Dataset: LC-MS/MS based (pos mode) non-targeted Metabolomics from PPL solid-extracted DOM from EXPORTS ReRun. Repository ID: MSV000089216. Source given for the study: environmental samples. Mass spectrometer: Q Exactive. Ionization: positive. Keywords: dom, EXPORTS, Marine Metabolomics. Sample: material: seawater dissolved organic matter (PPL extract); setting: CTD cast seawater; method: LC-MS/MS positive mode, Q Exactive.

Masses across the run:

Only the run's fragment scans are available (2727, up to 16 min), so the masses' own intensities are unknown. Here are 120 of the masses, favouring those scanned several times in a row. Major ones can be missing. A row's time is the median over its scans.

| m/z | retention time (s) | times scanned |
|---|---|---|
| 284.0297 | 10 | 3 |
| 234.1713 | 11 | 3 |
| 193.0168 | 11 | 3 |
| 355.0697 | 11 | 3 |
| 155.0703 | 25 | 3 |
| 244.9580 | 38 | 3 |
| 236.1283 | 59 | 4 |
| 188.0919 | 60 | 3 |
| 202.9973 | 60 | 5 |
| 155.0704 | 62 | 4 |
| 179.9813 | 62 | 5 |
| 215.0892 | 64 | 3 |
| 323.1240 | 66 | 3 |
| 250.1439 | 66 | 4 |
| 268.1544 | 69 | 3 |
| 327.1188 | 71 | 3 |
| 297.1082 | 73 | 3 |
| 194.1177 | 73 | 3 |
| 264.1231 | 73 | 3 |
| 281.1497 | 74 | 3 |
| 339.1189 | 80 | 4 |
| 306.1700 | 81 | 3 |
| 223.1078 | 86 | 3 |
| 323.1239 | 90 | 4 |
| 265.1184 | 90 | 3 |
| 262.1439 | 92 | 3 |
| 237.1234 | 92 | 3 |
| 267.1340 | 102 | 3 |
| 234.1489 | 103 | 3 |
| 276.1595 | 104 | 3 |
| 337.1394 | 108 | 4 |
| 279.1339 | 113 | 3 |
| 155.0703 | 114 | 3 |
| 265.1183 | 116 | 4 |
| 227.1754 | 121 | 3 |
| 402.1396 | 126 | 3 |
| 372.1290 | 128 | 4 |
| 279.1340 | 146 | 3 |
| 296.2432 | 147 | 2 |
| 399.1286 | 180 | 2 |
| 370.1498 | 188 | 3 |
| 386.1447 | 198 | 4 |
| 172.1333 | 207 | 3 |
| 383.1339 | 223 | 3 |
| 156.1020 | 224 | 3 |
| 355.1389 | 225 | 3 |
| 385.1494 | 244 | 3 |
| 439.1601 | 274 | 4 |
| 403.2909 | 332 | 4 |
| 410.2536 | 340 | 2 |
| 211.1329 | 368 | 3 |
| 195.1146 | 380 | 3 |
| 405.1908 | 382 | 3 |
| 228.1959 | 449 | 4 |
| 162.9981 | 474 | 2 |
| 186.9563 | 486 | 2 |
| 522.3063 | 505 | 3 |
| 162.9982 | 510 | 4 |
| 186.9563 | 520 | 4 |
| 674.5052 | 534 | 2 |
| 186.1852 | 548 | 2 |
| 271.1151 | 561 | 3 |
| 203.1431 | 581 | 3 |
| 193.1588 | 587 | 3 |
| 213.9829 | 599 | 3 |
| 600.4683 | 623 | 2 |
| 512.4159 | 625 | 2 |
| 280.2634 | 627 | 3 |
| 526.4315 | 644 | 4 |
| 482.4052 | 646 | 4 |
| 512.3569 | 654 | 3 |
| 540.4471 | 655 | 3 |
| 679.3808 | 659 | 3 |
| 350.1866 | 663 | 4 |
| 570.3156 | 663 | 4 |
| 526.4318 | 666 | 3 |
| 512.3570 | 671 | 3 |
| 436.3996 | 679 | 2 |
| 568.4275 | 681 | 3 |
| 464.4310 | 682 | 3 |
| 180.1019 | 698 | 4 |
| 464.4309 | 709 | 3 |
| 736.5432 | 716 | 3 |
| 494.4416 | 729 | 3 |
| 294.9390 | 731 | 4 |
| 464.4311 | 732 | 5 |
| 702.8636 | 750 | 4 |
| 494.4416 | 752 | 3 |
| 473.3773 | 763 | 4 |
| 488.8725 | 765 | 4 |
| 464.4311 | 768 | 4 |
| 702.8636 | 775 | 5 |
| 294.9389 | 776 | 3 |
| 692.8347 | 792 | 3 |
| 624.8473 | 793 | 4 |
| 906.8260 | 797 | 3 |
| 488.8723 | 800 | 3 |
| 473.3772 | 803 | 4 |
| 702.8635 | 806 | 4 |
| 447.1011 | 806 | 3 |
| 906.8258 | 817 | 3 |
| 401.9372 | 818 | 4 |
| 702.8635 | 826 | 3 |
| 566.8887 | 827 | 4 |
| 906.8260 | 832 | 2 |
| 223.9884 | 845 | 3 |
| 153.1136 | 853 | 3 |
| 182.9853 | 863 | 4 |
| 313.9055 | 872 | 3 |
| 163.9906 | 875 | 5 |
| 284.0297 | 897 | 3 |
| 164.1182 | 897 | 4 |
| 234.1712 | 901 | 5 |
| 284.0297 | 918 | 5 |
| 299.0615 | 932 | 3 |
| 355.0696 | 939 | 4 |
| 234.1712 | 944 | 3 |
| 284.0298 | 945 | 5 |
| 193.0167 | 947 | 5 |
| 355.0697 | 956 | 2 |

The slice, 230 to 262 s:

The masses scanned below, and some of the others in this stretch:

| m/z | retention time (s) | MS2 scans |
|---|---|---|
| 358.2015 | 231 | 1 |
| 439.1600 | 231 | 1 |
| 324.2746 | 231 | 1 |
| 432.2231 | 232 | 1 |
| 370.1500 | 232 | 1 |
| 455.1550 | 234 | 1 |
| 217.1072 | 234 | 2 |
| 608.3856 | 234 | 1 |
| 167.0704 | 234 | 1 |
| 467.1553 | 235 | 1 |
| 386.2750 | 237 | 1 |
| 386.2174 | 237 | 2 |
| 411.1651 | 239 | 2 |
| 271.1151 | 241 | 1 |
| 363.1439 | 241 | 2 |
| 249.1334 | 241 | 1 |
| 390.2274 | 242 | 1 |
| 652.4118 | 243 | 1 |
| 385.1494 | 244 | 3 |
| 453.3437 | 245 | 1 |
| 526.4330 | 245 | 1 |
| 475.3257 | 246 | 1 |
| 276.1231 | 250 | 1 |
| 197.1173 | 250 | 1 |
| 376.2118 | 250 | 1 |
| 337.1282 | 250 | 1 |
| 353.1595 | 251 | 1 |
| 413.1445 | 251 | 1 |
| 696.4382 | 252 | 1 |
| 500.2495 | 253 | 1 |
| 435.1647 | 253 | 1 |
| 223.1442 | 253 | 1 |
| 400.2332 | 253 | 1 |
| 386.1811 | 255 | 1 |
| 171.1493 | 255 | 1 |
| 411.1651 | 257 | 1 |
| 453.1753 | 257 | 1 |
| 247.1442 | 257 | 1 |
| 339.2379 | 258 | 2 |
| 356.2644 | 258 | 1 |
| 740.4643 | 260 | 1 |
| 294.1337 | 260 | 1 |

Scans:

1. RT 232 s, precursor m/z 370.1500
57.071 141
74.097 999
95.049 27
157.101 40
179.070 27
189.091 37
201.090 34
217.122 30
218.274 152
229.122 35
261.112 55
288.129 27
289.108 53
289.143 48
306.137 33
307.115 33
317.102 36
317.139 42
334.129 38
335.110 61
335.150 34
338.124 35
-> Tentative composition C17H24NO8+. Confidence 0.81.
Annotated peaks: 57.071 C4H9+ | 74.097 C4H12N+ | 261.112 C15H17O4+ | 289.108 C16H17O5+

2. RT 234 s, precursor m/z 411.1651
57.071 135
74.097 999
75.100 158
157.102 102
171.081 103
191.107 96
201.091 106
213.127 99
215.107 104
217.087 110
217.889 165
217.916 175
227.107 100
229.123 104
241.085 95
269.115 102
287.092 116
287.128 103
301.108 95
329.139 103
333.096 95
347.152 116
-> Tentative composition C20H27O9+. Much of the strong signal is not assigned to this ion.

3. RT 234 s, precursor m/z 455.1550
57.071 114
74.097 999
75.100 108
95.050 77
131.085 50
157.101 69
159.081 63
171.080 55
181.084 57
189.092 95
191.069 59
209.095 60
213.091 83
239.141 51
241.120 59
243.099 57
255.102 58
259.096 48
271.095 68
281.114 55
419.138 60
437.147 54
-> Fragments with one fitting formula: 95.050 C6H7O+, 74.097 C4H12N+.

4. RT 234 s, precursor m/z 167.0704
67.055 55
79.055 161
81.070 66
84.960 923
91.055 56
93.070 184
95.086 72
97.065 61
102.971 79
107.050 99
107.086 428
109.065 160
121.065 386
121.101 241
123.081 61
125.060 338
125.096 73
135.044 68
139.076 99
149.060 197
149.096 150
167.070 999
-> Ion formula C9H11O3+; adduct and structure open. Confidence 1.00.
Annotated peaks: 67.055 C5H7+ | 79.055 C6H7+ (loss of C3H4O3) | 81.070 C6H9+ (loss of C3H2O3) | 91.055 C7H7+ (loss of C2H4O3) | 93.070 C7H9+ (loss of C2H2O3) | 95.086 C7H11+ (loss of C2O3) | 97.065 C6H9O+ (loss of C3H2O2) | 107.050 C7H7O+ (loss of C2H4O2) | 109.065 C7H9O+ (loss of C2H2O2) | 121.065 C8H9O+ (loss of CH2O2) | 123.081 C8H11O+ (loss of CO2) | 125.060 C7H9O2+ (loss of C2H2O) | 135.044 C8H7O2+ (loss of CH4O) | 139.076 C8H11O2+ (loss of CO) | 149.060 C9H9O2+ (loss of H2O) | 167.070 C9H11O3+ precursor

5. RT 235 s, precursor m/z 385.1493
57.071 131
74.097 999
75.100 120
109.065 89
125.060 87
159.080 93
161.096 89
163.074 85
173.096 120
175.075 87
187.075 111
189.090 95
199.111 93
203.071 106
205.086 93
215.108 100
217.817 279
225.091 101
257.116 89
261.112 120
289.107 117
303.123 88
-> Likely formula C18H24O9 ([M+H]+, ion C18H25O9+). Much of the strong signal is not assigned to this ion.

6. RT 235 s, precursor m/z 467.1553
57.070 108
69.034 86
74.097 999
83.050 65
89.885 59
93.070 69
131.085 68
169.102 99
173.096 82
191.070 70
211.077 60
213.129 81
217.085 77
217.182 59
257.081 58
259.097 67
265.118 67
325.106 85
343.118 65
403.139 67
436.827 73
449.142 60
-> Fragments with one fitting formula: 169.102 C13H13+, 93.070 C7H9+, 83.050 C5H7O+, 74.097 C4H12N+, 69.034 C4H5O+, 57.070 C4H9+.

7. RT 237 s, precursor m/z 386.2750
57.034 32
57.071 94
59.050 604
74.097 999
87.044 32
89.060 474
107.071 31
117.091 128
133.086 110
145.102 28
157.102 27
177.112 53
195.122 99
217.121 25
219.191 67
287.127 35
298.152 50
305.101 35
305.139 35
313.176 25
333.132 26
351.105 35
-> Tentative composition C17H40NO8+. Confidence 0.53.
Annotated peaks: 57.071 C4H9+ | 59.050 C3H7O+ | 89.060 C4H9O2+ | 117.091 C6H13O2+ | 133.086 C6H13O3+ | 177.112 C8H17O4+

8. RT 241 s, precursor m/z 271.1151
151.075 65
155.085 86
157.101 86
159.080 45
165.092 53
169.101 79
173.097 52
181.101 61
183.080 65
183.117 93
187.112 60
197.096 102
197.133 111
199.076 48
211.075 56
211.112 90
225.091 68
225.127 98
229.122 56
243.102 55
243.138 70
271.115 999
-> Ion formula C11H20NaO6+; adduct and structure open. This ion alone may not settle the call.

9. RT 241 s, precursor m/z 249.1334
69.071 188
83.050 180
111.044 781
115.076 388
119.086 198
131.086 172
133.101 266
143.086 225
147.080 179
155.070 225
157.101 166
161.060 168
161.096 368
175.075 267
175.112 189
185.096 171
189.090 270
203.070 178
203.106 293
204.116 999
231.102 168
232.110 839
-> Tentative composition C11H21O6+. The call may need more than this one scan.

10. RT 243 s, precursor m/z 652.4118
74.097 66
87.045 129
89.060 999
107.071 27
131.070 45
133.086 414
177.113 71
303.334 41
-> Tentative composition C28H62NO15+. Confidence 0.90. Likely class: Organooxygen compounds.
Annotated peaks: 87.045 C4H7O2+ | 89.060 C4H9O2+ | 131.070 C6H11O3+ | 133.086 C6H13O3+ | 177.113 C8H17O4+

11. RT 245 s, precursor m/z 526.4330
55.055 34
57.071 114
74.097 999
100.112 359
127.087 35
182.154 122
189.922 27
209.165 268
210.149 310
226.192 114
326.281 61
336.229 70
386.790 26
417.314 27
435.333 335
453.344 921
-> Fragments with one fitting formula: 100.112 C6H14N+, 74.097 C4H12N+.

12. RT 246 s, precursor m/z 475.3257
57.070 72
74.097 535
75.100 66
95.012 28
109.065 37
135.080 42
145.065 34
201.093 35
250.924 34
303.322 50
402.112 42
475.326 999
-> Likely formula C24H44N4O4 ([M+Na]+, ion C24H44N4NaO4+). This ion alone may not settle the call. Confidence 0.76.
Annotated peaks: 57.070 C4H9+ | 74.097 C4H12N+ | 109.065 C7H9O+ | 135.080 C9H11O+ | 145.065 C10H9O+ | 475.326 C24H44N4NaO4+ precursor

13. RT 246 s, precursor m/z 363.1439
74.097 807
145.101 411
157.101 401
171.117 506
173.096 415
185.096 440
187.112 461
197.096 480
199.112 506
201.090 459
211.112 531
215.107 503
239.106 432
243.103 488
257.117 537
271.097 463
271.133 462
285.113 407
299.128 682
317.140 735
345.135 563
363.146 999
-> Likely formula C19H22O7 ([M+H]+, ion C19H23O7+). Confidence 0.90.
Annotated peaks: 145.101 C11H13+ | 157.101 C12H13+ | 171.117 C13H15+ | 173.096 C12H13O+ | 185.096 C13H13O+ | 187.112 C13H15O+ | 197.096 C14H13O+ | 199.112 C14H15O+ | 211.112 C15H15O+ | 215.107 C14H15O2+ | 271.097 C16H15O4+ (loss of C3H8O3) | 271.133 C17H19O3+ (loss of C2H4O4) | 285.113 C17H17O4+ (loss of C2H6O3) | 299.128 C18H19O4+ (loss of CH2O2 + H2O) | 317.140 C18H21O5+ (loss of CH2O2) | 345.135 C19H21O6+ (loss of H2O) | 363.146 C19H23O7+ precursor
Chance of each structure for C19H22O7 [M+H]+: Nagilactone C, CC(C)c1oc(=O)cc2c1C(O)C1OC(=O)C3(C)C(O)C4OC4C2(C)C13 12% | none of these 88%

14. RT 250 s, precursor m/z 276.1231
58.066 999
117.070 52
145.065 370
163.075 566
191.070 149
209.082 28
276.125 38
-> Ion formula C15H18NO4+; adduct and structure open. Confidence 1.00. Likely class: Carboxylic acids and derivatives.
Annotated peaks: 58.066 C3H8N+ | 117.070 C9H9+ | 145.065 C10H9O+ | 163.075 C10H11O2+ | 191.070 C11H11O3+ (loss of C4H7NO) | 276.125 C15H18NO4+ precursor

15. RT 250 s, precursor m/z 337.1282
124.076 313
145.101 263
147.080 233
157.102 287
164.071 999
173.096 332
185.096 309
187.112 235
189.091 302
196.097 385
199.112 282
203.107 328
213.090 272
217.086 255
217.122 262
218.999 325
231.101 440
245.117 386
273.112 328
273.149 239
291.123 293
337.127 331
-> Likely formula C17H20O7 ([M+H]+, ion C17H21O7+). A better scan would help confirm this. Confidence 0.80.
Annotated peaks: 145.101 C11H13+ | 147.080 C10H11O+ | 157.102 C12H13+ | 173.096 C12H13O+ | 185.096 C13H13O+ | 187.112 C13H15O+ | 189.091 C12H13O2+ | 199.112 C14H15O+ | 203.107 C13H15O2+ | 217.086 C13H13O3+ | 217.122 C14H17O2+ | 231.101 C14H15O3+ | 273.112 C16H17O4+ (loss of CH2O2 + H2O) | 291.123 C16H19O5+ (loss of CH2O2) | 337.127 C17H21O7+ precursor

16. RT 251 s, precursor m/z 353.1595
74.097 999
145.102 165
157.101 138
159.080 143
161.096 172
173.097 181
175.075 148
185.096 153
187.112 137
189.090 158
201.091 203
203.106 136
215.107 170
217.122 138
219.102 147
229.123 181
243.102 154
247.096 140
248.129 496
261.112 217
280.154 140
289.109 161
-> Likely formula C18H24O7 ([M+H]+, ion C18H25O7+). Confidence 0.90.
Annotated peaks: 145.102 C11H13+ | 157.101 C12H13+ | 159.080 C11H11O+ | 161.096 C11H13O+ | 173.097 C12H13O+ | 175.075 C11H11O2+ | 185.096 C13H13O+ | 187.112 C13H15O+ | 201.091 C13H13O2+ | 203.106 C13H15O2+ | 215.107 C14H15O2+ | 219.102 C13H15O3+ | 229.123 C15H17O2+ | 243.102 C15H15O3+ | 247.096 C14H15O4+

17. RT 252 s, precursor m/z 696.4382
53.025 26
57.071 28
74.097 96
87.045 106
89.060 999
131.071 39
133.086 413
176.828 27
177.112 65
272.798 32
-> Likely HO-PEG15-OH, OCCOCCOCCOCCOCCOCCOCCOCCOCCOCCOCCOCCOCCOCCOCCO (C30H62O16, [M+NH4]+). Confidence 0.88. Likely class: Organooxygen compounds.
Annotated peaks: 87.045 C4H7O2+ | 89.060 C4H9O2+ | 133.086 C6H13O3+ | 177.112 C8H17O4+
Chance of each structure for C30H62O16 [M+NH4]+: HO-PEG15-OH, OCCOCCOCCOCCOCCOCCOCCOCCOCCOCCOCCOCCOCCOCCOCCO 88% | none of these 12%

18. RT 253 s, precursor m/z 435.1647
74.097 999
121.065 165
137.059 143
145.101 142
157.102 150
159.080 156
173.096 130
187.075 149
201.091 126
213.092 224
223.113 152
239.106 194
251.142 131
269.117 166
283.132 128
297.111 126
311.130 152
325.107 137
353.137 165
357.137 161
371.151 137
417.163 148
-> Tentative composition C22H27O9+. A better scan would help confirm this.

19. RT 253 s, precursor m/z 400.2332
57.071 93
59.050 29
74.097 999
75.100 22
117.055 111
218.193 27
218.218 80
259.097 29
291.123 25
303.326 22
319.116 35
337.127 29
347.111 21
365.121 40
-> Candidate ion formulas, none certain: C20H34NO7+, score 0.26. Fragments with one fitting formula: 117.055 C5H9O3+, 74.097 C4H12N+.

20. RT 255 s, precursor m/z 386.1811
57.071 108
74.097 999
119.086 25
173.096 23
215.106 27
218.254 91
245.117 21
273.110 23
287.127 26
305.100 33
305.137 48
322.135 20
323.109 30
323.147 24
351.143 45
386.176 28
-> Tentative composition C18H28NO8+. This ion alone may not settle the call. Confidence 0.89.
Annotated peaks: 57.071 C4H9+

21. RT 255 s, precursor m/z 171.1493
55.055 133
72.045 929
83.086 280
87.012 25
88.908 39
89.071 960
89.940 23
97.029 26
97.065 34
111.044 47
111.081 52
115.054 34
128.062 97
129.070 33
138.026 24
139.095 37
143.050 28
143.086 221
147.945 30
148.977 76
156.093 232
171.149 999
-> [M+H]+ of C9H18N2O; best candidate, uncertain: 3-Cyclohexyl-1,1-dimethylurea, CN(C)C(=O)NC1CCCCC1. Confidence 0.54.
Annotated peaks: 55.055 C4H7+ | 72.045 C3H6NO+ (loss of C6H13N) | 83.086 C6H11+ (loss of C3H8N2O) | 89.071 C3H9N2O+ (loss of C6H10) | 111.081 C7H11O+ (loss of C2H8N2) | 171.149 C9H19N2O+ precursor
Chance of each structure for C9H18N2O [M+H]+: 3-Cyclohexyl-1,1-dimethylurea, CN(C)C(=O)NC1CCCCC1 54% | none of these 46%

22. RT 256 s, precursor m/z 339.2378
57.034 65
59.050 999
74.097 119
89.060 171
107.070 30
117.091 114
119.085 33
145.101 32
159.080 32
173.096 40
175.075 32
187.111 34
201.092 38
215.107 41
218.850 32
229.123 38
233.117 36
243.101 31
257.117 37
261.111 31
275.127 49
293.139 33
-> Likely formula C16H34O7 ([M+H]+, ion C16H35O7+). Confidence 0.93. Likely class: Organooxygen compounds.
Annotated peaks: 57.034 C3H5O+ | 59.050 C3H7O+ | 89.060 C4H9O2+ | 117.091 C6H13O2+

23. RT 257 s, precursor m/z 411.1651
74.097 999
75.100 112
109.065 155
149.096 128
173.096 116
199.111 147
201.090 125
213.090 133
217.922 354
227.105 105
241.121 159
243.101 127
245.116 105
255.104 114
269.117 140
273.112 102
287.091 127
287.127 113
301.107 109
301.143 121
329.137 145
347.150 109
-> Ion formula C20H27O9+; adduct and structure open. A better scan would help confirm this.

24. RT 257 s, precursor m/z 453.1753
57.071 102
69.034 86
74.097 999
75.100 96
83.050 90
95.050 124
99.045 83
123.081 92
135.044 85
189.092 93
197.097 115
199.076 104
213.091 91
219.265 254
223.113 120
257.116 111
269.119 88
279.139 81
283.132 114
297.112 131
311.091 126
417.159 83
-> Tentative composition C22H29O10+. A better scan would help confirm this. Much of the strong signal is not assigned to this ion.

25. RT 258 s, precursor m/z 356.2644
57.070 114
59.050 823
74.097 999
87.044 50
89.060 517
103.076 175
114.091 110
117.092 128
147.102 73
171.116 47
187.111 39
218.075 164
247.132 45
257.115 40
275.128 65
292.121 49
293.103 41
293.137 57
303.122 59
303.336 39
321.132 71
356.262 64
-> Elutes with scan 22, and together they fit one molecule, C16H34O7, as [M+H]+ there and [M+NH4]+ here. So this ion is probably C16H38NO7+.
Annotated peaks: 57.070 C4H9+ | 59.050 C3H7O+ | 87.044 C4H7O2+ | 89.060 C4H9O2+ | 103.076 C5H11O2+ | 117.092 C6H13O2+ | 147.102 C7H15O3+ | 356.262 C16H38NO7+ precursor

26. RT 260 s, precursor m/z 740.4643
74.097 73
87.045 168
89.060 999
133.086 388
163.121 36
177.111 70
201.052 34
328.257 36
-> Likely HO-PEG16-OH, OCCOCCOCCOCCOCCOCCOCCOCCOCCOCCOCCOCCOCCOCCOCCOCCO (C32H66O17, [M+NH4]+). Confidence 0.83. Likely class: Organooxygen compounds.
Annotated peaks: 87.045 C4H7O2+ | 89.060 C4H9O2+ | 133.086 C6H13O3+
Chance of each structure for C32H66O17 [M+NH4]+: HO-PEG16-OH, OCCOCCOCCOCCOCCOCCOCCOCCOCCOCCOCCOCCOCCOCCOCCOCCO 83% | none of these 17%

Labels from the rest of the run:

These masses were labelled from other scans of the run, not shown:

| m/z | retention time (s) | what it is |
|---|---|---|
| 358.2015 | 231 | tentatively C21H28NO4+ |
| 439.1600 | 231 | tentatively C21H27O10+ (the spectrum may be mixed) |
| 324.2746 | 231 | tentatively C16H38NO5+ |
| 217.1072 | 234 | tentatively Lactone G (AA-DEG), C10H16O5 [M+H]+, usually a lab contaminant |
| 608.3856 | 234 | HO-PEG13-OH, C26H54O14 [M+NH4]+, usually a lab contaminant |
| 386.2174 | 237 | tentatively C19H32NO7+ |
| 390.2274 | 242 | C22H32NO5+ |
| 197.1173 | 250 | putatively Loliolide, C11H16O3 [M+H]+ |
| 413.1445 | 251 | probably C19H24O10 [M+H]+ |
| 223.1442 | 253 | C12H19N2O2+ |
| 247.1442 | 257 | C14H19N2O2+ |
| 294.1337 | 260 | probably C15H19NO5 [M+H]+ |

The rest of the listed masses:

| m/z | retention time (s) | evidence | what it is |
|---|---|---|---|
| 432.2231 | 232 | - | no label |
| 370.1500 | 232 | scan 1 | tentatively C17H24NO8+ |
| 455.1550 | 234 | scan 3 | no label |
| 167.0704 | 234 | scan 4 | C9H11O3+ |
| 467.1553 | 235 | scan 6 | no label |
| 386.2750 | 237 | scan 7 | tentatively C17H40NO8+ |
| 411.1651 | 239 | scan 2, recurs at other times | tentatively C20H27O9+ (the spectrum may be mixed) (perhaps background, or a peak's tail) |
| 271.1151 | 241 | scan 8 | probably C11H20NaO6+ |
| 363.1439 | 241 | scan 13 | probably C19H22O7 [M+H]+ |
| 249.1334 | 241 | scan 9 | tentatively C11H21O6+ |
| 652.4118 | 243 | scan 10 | tentatively C28H62NO15+, in a PEG-type series, so probably a contaminant |
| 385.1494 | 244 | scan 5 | probably C18H24O9 [M+H]+ (the spectrum may be mixed) |
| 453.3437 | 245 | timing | probably [M+H]+ of the molecule that gives 475.3257 (C24H44N4O4) |
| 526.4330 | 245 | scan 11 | no label |
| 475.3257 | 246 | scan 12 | probably C24H44N4O4 [M+Na]+ |
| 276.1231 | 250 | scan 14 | C15H18NO4+ |
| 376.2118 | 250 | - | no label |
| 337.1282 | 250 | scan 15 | probably C17H20O7 [M+H]+ |
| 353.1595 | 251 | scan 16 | probably C18H24O7 [M+H]+ |
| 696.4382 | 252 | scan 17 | likely HO-PEG15-OH, C30H62O16 [M+NH4]+, usually a lab contaminant |
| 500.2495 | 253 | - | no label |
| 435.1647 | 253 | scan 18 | tentatively C22H27O9+ |
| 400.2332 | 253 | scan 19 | no label |
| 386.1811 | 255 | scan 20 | tentatively C18H28NO8+ |
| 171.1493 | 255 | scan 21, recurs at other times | tentatively 3-Cyclohexyl-1,1-dimethylurea, C9H18N2O [M+H]+ (perhaps background, or a peak's tail) |
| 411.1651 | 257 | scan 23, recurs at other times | probably C20H27O9+ (perhaps background, or a peak's tail) |
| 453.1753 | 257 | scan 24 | tentatively C22H29O10+ (the spectrum may be mixed) |
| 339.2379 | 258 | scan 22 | probably C16H34O7 [M+H]+ |
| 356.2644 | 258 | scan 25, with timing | probably [M+NH4]+ of the molecule that gives 339.2379 (C16H34O7) |
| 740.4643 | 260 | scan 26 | likely HO-PEG16-OH, C32H66O17 [M+NH4]+, usually a lab contaminant |

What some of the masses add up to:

- At 246 s, 2 masses probably come from one molecule, C24H44N4O4: 475.3257 [M+Na]+ and 453.3437 [M+H]+.
- At 258 s, 2 masses probably come from one molecule, C16H34O7: 339.2379 [M+H]+ and 356.2644 [M+NH4]+.